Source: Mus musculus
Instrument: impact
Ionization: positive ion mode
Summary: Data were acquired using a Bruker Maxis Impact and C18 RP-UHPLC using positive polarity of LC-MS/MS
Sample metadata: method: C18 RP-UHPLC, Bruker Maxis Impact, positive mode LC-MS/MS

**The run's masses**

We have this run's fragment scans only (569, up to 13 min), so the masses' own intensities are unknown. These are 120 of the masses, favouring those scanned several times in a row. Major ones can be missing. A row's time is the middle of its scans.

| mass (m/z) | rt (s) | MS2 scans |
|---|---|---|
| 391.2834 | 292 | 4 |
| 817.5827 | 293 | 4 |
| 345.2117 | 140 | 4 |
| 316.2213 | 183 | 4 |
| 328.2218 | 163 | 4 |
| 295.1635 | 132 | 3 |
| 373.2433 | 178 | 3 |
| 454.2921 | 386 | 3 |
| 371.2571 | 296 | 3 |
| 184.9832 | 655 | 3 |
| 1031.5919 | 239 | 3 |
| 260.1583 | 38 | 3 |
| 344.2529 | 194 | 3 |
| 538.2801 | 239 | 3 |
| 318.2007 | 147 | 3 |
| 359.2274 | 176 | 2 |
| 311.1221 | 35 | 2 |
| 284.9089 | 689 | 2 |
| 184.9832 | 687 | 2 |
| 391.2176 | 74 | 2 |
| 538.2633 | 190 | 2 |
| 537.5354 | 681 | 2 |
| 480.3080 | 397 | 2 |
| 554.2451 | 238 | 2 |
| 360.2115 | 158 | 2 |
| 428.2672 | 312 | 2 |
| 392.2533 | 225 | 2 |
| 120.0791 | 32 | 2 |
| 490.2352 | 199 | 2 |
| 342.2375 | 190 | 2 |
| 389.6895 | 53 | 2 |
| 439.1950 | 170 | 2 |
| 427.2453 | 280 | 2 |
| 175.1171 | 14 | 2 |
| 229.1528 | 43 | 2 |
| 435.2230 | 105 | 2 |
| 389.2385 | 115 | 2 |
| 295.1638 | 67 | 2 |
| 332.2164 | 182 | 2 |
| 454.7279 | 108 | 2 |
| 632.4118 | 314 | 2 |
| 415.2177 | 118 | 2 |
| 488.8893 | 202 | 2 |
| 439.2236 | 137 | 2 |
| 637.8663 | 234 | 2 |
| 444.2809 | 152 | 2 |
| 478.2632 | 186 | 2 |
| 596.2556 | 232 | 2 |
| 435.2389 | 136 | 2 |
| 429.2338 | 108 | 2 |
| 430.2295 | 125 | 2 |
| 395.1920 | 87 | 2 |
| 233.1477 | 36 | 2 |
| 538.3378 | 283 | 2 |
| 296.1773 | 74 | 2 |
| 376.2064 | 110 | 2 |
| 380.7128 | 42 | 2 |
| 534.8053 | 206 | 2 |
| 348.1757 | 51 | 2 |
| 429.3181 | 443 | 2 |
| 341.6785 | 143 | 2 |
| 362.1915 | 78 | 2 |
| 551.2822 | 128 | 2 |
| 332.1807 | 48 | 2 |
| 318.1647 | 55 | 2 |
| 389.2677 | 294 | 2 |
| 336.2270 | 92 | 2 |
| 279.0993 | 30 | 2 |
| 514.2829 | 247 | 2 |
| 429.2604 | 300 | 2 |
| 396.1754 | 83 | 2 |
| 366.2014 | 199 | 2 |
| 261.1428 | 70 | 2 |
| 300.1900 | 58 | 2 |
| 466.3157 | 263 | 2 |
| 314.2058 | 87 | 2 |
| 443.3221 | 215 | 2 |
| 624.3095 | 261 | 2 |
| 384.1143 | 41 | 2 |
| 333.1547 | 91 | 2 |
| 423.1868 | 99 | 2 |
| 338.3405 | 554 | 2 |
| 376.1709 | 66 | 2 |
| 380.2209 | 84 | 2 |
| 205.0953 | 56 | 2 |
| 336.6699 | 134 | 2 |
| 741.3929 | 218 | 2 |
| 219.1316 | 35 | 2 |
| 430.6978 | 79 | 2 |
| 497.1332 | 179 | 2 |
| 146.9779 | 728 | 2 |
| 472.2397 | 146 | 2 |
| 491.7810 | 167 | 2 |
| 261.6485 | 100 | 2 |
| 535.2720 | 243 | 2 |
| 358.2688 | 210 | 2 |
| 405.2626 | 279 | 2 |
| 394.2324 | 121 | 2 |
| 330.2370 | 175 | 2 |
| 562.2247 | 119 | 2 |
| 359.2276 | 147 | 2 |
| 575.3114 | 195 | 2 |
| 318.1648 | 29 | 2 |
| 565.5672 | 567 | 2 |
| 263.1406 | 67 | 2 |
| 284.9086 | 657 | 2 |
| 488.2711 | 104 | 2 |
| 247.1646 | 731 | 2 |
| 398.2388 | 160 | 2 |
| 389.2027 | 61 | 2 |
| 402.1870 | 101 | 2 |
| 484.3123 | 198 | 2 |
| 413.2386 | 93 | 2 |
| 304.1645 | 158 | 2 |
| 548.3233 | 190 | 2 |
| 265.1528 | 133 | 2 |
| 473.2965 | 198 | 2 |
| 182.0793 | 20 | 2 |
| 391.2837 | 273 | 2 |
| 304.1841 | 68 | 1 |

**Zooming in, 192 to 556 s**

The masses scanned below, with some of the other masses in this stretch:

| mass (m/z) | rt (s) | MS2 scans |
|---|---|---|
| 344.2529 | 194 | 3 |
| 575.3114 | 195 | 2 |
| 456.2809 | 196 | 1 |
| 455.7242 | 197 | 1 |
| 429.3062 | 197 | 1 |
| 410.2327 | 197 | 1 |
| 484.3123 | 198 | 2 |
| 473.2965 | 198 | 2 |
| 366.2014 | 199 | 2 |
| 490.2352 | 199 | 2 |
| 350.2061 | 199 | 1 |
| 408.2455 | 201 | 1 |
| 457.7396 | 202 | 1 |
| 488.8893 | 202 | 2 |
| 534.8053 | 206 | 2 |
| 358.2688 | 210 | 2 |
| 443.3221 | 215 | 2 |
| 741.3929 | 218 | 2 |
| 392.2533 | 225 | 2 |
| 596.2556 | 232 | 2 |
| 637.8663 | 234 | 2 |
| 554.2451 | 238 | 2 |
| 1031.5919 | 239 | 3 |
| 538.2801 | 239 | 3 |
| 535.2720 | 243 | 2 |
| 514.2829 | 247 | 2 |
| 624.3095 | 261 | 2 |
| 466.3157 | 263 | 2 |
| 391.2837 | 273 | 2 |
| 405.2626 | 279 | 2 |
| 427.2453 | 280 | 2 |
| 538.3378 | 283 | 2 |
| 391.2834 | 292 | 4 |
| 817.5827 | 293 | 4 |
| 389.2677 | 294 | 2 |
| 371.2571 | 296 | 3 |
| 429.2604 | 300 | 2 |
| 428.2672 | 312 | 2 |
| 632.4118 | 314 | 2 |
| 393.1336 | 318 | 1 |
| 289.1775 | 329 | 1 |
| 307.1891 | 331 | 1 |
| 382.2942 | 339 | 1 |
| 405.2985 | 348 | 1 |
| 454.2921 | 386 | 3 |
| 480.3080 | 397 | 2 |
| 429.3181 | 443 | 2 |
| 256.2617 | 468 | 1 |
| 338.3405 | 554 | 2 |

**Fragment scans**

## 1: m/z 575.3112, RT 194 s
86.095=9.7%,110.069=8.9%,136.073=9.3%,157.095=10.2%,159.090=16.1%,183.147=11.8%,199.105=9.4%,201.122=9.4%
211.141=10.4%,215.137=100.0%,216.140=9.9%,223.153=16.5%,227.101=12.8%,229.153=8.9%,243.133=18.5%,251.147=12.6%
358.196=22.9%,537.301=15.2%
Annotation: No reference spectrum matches. Formula: undetermined. Low-mass fragments fit 86.095 C5H12N+.

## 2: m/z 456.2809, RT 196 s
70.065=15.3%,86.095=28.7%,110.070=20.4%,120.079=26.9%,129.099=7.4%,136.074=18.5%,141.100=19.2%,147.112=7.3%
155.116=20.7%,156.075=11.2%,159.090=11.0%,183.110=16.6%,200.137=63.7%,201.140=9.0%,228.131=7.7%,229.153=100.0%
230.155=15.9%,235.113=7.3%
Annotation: Likely formula C21H37N5O6 ([M+H]+, ion C21H38N5O6+). (p = 0.88).
Peak assignments: 229.153 C11H21N2O3+ | 228.131 C10H18N3O3+ | 200.137 C9H18N3O2+ | 159.090 C10H11N2+ | 156.075 C6H10N3O2+ | 155.116 C8H15N2O+ | 147.112 C6H15N2O2+ | 141.100 C7H13N2O+ | 110.070 C5H8N3+ | 86.095 C5H12N+ | 70.065 C4H8N+

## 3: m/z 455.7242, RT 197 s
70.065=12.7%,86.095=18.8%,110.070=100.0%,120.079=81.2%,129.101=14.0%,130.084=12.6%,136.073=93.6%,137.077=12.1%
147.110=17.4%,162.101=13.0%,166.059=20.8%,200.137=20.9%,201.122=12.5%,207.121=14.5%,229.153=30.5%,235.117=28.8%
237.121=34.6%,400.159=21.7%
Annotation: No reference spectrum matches. Formula: undetermined. Low-mass fragments fit 147.110 C6H15N2O2+, 86.095 C5H12N+, 70.065 C4H8N+. Commonly read as 86.095 (leucine or isoleucine immonium), though other structures fit.

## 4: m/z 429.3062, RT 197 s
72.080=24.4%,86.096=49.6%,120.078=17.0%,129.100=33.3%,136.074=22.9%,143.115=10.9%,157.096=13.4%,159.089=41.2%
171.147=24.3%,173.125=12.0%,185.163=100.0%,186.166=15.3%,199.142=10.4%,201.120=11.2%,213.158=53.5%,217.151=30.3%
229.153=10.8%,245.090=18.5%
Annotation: Likely formula C21H40N4O5 ([M+H]+, ion C21H41N4O5+). (p = 0.74).
Peak assignments: 229.153 C11H21N2O3+ | 217.151 C10H21N2O3+ | 213.158 C11H21N2O2+ | 201.120 C9H17N2O3+ | 199.142 C10H19N2O2+ | 185.163 C10H21N2O+ | 171.147 C9H19N2O+ | 159.089 C10H11N2+ | 157.096 C7H13N2O2+ | 143.115 C7H15N2O+ | 129.100 C6H13N2O+ | 86.096 C5H12N+ | 72.080 C4H10N+

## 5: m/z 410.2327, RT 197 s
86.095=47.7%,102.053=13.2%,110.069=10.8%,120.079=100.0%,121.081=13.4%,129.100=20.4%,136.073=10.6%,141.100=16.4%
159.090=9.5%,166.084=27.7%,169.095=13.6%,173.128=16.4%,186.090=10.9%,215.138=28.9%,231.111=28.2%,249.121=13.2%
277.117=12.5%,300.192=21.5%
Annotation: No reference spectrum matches. Formula: undetermined. Low-mass fragments fit 102.053 C4H8NO2+, 86.095 C5H12N+. Commonly read as 86.095 (leucine or isoleucine immonium), though other structures fit.

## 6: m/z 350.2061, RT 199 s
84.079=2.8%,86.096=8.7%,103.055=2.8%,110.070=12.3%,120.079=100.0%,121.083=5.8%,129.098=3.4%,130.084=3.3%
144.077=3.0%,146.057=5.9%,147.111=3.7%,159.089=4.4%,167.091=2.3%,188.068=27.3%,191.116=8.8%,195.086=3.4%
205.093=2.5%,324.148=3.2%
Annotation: [M+H]+ of C18H27N3O4; a weak lead is Ala-Phe-Leu, CC(C)CC(NC(=O)C(Cc1ccccc1)NC(=O)C(C)N)C(=O)O or something close to it. (p = 0.52).
Peak assignments: 191.116 C11H15N2O+ | 188.068 C11H10NO2+ | 159.089 C10H11N2+ | 110.070 C5H8N3+ | 86.096 C5H12N+
Structure candidates for C18H27N3O4 [M+H]+, most likely first: Ala-Phe-Leu, CC(C)CC(NC(=O)C(Cc1ccccc1)NC(=O)C(C)N)C(=O)O: 0.06 | Ala-Phe-Ile, CCC(C)C(NC(=O)C(Cc1ccccc1)NC(=O)C(C)N)C(=O)O: 0.04 | none of these: 0.90

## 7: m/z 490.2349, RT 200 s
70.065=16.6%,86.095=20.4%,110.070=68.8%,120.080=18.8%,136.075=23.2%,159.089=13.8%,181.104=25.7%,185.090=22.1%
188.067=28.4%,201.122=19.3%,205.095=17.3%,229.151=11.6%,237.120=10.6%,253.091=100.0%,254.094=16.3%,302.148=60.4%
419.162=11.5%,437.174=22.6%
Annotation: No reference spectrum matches. Formula: undetermined. Low-mass fragments fit 86.095 C5H12N+, 70.065 C4H8N+. Commonly read as 86.095 (leucine or isoleucine immonium), 70.065 (proline immonium), though other structures fit.

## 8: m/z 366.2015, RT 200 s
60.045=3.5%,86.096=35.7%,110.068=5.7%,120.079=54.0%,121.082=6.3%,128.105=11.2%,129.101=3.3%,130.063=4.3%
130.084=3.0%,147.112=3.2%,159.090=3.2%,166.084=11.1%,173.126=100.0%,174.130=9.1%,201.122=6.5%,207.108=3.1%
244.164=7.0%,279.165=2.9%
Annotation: [M+H]+ of C18H27N3O5; a weak lead is Ser-Leu-Phe, CC(C)CC(NC(=O)C(N)CO)C(=O)NC(Cc1ccccc1)C(=O)O or something close to it. (p = 0.53). Likely class: Polypeptides.
Peak assignments: 201.122 C9H17N2O3+ | 173.126 C8H17N2O2+ | 166.084 C9H12NO2+ | 130.063 C9H8N+ | 128.105 C7H14NO+ | 86.096 C5H12N+
Structure candidates for C18H27N3O5 [M+H]+, most likely first: Ser-Leu-Phe, CC(C)CC(NC(=O)C(N)CO)C(=O)NC(Cc1ccccc1)C(=O)O: 0.26 | Ser-Ile-Phe, CCC(C)C(NC(=O)C(N)CO)C(=O)NC(Cc1ccccc1)C(=O)O: 0.07 | none of these: 0.67

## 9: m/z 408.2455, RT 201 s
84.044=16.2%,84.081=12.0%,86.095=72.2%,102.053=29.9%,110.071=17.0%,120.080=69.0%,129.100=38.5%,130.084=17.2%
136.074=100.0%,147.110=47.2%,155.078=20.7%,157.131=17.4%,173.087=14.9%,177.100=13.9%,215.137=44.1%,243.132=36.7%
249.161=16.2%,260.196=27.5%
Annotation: Likely formula C21H33N3O5 ([M+H]+, ion C21H34N3O5+). This scan alone may not settle the call. (p = 0.86).
Peak assignments: 249.161 C19H21+ | 243.132 C11H19N2O4+ | 215.137 C10H19N2O3+ | 177.100 C10H13N2O+ | 157.131 C8H17N2O+ | 130.084 C6H12NO2+ | 129.100 C6H13N2O+ | 110.071 C5H8N3+ | 102.053 C4H8NO2+ | 86.095 C5H12N+ | 84.081 C5H10N+ | 84.044 C4H6NO+
Structure candidates for C21H33N3O5 [M+H]+, most likely first: Tyr-Leu-Leu, CC(C)CC(NC(=O)C(CC(C)C)NC(=O)C(N)Cc1ccc(O)cc1)C(=O)O: 0.13 | Neurotensin 11-13, CCC(C)C(NC(=O)C(N)Cc1ccc(O)cc1)C(=O)NC(CC(C)C)C(=O)O: 0.04 | Tyr-Leu-Ile, CCC(C)C(NC(=O)C(CC(C)C)NC(=O)C(N)Cc1ccc(O)cc1)C(=O)O: 0.03 | none of these: 0.80

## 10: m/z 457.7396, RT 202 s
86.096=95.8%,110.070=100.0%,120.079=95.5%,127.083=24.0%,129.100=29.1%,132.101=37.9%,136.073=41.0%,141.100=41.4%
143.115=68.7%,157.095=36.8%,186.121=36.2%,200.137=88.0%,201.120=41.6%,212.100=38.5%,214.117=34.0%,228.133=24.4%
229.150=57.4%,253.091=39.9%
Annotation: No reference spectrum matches. Formula: undetermined. Low-mass fragments fit 132.101 C6H14NO2+, 86.096 C5H12N+. Commonly read as 86.096 (leucine or isoleucine immonium), though other structures fit.

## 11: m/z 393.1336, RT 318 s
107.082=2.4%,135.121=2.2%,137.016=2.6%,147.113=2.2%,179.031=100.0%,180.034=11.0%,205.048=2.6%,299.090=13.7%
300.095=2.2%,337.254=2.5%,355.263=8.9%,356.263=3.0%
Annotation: Likely formula C23H20O6 ([M+H]+, ion C23H21O6+). (p = 0.87). Likely class: Diarylheptanoids.
Peak assignments: 299.090 C17H15O5+ (C6H6O lost) | 179.031 C9H7O4+
Structure candidates for C23H20O6 [M+H]+, most likely first: COc1cc(O)c(Cc2ccccc2O)c(O)c1C(=O)C=Cc1ccc(O)cc1: 0.07 | COc1cc(O)c(Cc2ccccc2O)c2c1C(=O)CC(c1ccc(O)cc1)O2 (in silico): 0.04 | Methylphelligrin B, COc1cc(O)c2c(c1Cc1ccccc1O)OC(c1ccc(O)cc1)CC2=O: 0.04 | none of these: 0.85

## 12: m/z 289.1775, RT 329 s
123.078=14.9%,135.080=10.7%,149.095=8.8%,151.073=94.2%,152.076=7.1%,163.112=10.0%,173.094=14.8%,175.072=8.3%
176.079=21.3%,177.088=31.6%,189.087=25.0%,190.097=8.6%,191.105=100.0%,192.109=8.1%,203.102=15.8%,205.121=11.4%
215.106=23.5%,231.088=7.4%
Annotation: Likely formula C18H24O3 ([M+H]+, ion C18H25O3+). (p = 0.86).
Peak assignments: 215.106 C14H15O2+ (C4H10O lost) | 205.121 C13H17O2+ (C5H8O lost) | 191.105 C12H15O2+ (C6H10O lost) | 189.087 C12H13O2+ | 177.088 C11H13O2+ | 175.072 C11H11O2+ | 173.094 C12H13O+ | 151.073 C9H11O2+ | 149.095 C10H13O+ | 135.080 C9H11O+ | 123.078 C8H11O+

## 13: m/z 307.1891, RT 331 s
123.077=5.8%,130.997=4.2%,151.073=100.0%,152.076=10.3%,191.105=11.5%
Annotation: [M+H]+ of C18H26O4; a weak lead is 5'-Carboxy-gamma-chromanol, Cc1c(O)cc2c(c1C)OC(C)(CCCC(C)C(=O)O)CC2 or something close to it. (p = 0.51).
Peak assignments: 191.105 C12H15O2+ | 151.073 C9H11O2+
Structure candidates for C18H26O4 [M+H]+, most likely first: 5'-Carboxy-gamma-chromanol, Cc1c(O)cc2c(c1C)OC(C)(CCCC(C)C(=O)O)CC2: 0.36 | Cc1cc(O)c(C)c2c1OC(C)(CCCC(C)C(=O)O)CC2 (in silico): 0.03 | none of these: 0.61

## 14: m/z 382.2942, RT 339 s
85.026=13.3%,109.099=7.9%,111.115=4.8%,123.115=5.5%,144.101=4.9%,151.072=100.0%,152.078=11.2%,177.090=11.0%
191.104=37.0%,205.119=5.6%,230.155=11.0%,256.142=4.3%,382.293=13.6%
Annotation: Ion formula C22H40NO4+; adduct and structure open. This scan alone may not settle the call. Some main peaks are unassigned, so the spectrum may be mixed.

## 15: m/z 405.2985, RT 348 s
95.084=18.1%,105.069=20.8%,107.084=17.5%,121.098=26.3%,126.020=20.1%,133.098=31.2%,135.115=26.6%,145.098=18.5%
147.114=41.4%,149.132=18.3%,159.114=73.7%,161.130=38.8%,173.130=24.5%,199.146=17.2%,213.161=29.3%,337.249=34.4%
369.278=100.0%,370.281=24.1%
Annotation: Ion formula C25H41O4+; adduct and structure open. (p = 1.00). Likely class: Steroids and steroid derivatives.
Peak assignments: 337.249 C24H33O+ | 213.161 C16H21+ | 199.146 C15H19+ | 173.130 C13H17+ | 161.130 C12H17+ | 159.114 C12H15+ | 149.132 C11H17+ | 147.114 C11H15+ | 135.115 C10H15+ | 107.084 C8H11+ | 105.069 C8H9+ | 95.084 C7H11+

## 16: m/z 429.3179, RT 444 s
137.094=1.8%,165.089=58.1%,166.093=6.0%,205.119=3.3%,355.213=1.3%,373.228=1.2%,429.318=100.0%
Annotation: Tentative composition C24H45O6+. This scan alone may not settle the call. (p = 0.70).
Peak assignments: 429.318 precursor | 205.119 C13H17O2+ | 165.089 C10H13O2+

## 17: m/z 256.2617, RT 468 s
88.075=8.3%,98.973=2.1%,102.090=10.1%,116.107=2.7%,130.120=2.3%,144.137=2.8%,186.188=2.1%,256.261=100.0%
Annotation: [M+H]+ of C16H33NO; probably Palmitamide, CCCCCCCCCCCCCCCC(N)=O or a near isomer. (p = 0.74). Likely class: Fatty Acyls.
Peak assignments: 256.261 precursor | 144.137 C8H18NO+ | 130.120 C7H16NO+ | 116.107 C6H14NO+ | 102.090 C5H12NO+ | 88.075 C4H10NO+

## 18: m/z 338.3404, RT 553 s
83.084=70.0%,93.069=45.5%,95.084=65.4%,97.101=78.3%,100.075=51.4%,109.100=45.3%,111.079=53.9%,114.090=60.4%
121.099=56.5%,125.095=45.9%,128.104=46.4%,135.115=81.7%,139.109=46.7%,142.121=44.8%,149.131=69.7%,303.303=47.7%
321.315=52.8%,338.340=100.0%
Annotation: Likely formula C22H43NO ([M+H]+, ion C22H44NO+). (p = 0.97). Likely class: Fatty Acyls.
Peak assignments: 338.340 precursor | 303.303 C22H39+ (H2O + NH3 lost) | 149.131 C11H17+ | 142.121 C8H16NO+ | 139.109 C9H15O+ | 135.115 C10H15+ | 128.104 C7H14NO+ | 125.095 C8H13O+ | 121.099 C9H13+ | 114.090 C6H12NO+ | 111.079 C7H11O+ | 109.100 C8H13+ | 100.075 C5H10NO+ | 97.101 C7H13+ | 95.084 C7H11+ | 93.069 C7H9+ | 83.084 C6H11+

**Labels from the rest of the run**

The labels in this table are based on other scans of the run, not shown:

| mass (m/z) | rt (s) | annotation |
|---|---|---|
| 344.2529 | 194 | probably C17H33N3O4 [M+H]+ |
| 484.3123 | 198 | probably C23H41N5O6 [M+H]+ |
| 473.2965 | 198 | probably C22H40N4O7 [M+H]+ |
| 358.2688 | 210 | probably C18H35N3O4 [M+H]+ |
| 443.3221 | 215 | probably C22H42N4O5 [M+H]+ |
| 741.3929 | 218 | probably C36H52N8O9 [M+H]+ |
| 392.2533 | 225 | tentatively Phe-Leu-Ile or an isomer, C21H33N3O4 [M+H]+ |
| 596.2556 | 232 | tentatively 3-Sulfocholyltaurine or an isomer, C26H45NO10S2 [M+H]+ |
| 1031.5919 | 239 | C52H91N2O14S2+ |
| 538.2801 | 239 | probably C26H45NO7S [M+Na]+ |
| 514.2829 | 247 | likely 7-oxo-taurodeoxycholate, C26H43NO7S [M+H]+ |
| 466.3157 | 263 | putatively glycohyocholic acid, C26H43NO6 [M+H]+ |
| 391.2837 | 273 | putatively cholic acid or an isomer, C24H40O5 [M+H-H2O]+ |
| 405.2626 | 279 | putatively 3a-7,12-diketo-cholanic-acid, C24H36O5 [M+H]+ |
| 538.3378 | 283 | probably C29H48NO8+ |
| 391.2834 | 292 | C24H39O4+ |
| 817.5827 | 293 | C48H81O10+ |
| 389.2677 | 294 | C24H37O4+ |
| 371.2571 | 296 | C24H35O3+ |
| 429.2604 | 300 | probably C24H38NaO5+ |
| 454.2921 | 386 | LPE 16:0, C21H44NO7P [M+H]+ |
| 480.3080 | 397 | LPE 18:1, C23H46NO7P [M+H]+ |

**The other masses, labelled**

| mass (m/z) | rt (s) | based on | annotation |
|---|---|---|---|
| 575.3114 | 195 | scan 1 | no label |
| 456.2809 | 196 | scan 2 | probably C21H37N5O6 [M+H]+ |
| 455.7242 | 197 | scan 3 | no label |
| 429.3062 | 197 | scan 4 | probably C21H40N4O5 [M+H]+ |
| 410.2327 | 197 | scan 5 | no label |
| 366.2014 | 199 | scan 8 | tentatively Ser-Leu-Phe or an isomer, C18H27N3O5 [M+H]+ |
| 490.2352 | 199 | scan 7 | no label |
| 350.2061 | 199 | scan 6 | tentatively Ala-Phe-Leu or an isomer, C18H27N3O4 [M+H]+ |
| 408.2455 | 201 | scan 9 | probably C21H33N3O5 [M+H]+ |
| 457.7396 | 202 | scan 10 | no label |
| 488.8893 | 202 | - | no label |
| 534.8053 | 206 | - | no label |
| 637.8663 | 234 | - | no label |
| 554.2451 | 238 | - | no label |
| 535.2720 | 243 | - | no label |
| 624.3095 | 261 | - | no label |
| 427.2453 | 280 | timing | probably [M+Na]+ of the molecule that gives 405.2626 (putatively 3a-7,12-diketo-cholanic-acid) |
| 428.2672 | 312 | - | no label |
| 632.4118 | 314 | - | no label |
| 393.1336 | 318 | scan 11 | probably C23H20O6 [M+H]+ |
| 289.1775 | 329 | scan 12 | probably C18H24O3 [M+H]+ |
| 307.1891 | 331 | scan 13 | tentatively 5'-Carboxy-gamma-chromanol or an isomer, C18H26O4 [M+H]+ |
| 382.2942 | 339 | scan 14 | probably C22H40NO4+ (the spectrum may be mixed) |
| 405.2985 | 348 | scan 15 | C25H41O4+ |
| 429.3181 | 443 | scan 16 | tentatively C24H45O6+ |
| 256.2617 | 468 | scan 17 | likely Palmitamide or an isomer, C16H33NO [M+H]+, usually a lab contaminant |
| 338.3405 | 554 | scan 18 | probably C22H43NO [M+H]+ |

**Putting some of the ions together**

- At 279 s, 2 masses probably come from one molecule, putatively 3a-7,12-diketo-cholanic-acid (C24H36O5): 405.2626 [M+H]+ and 427.2453 [M+Na]+.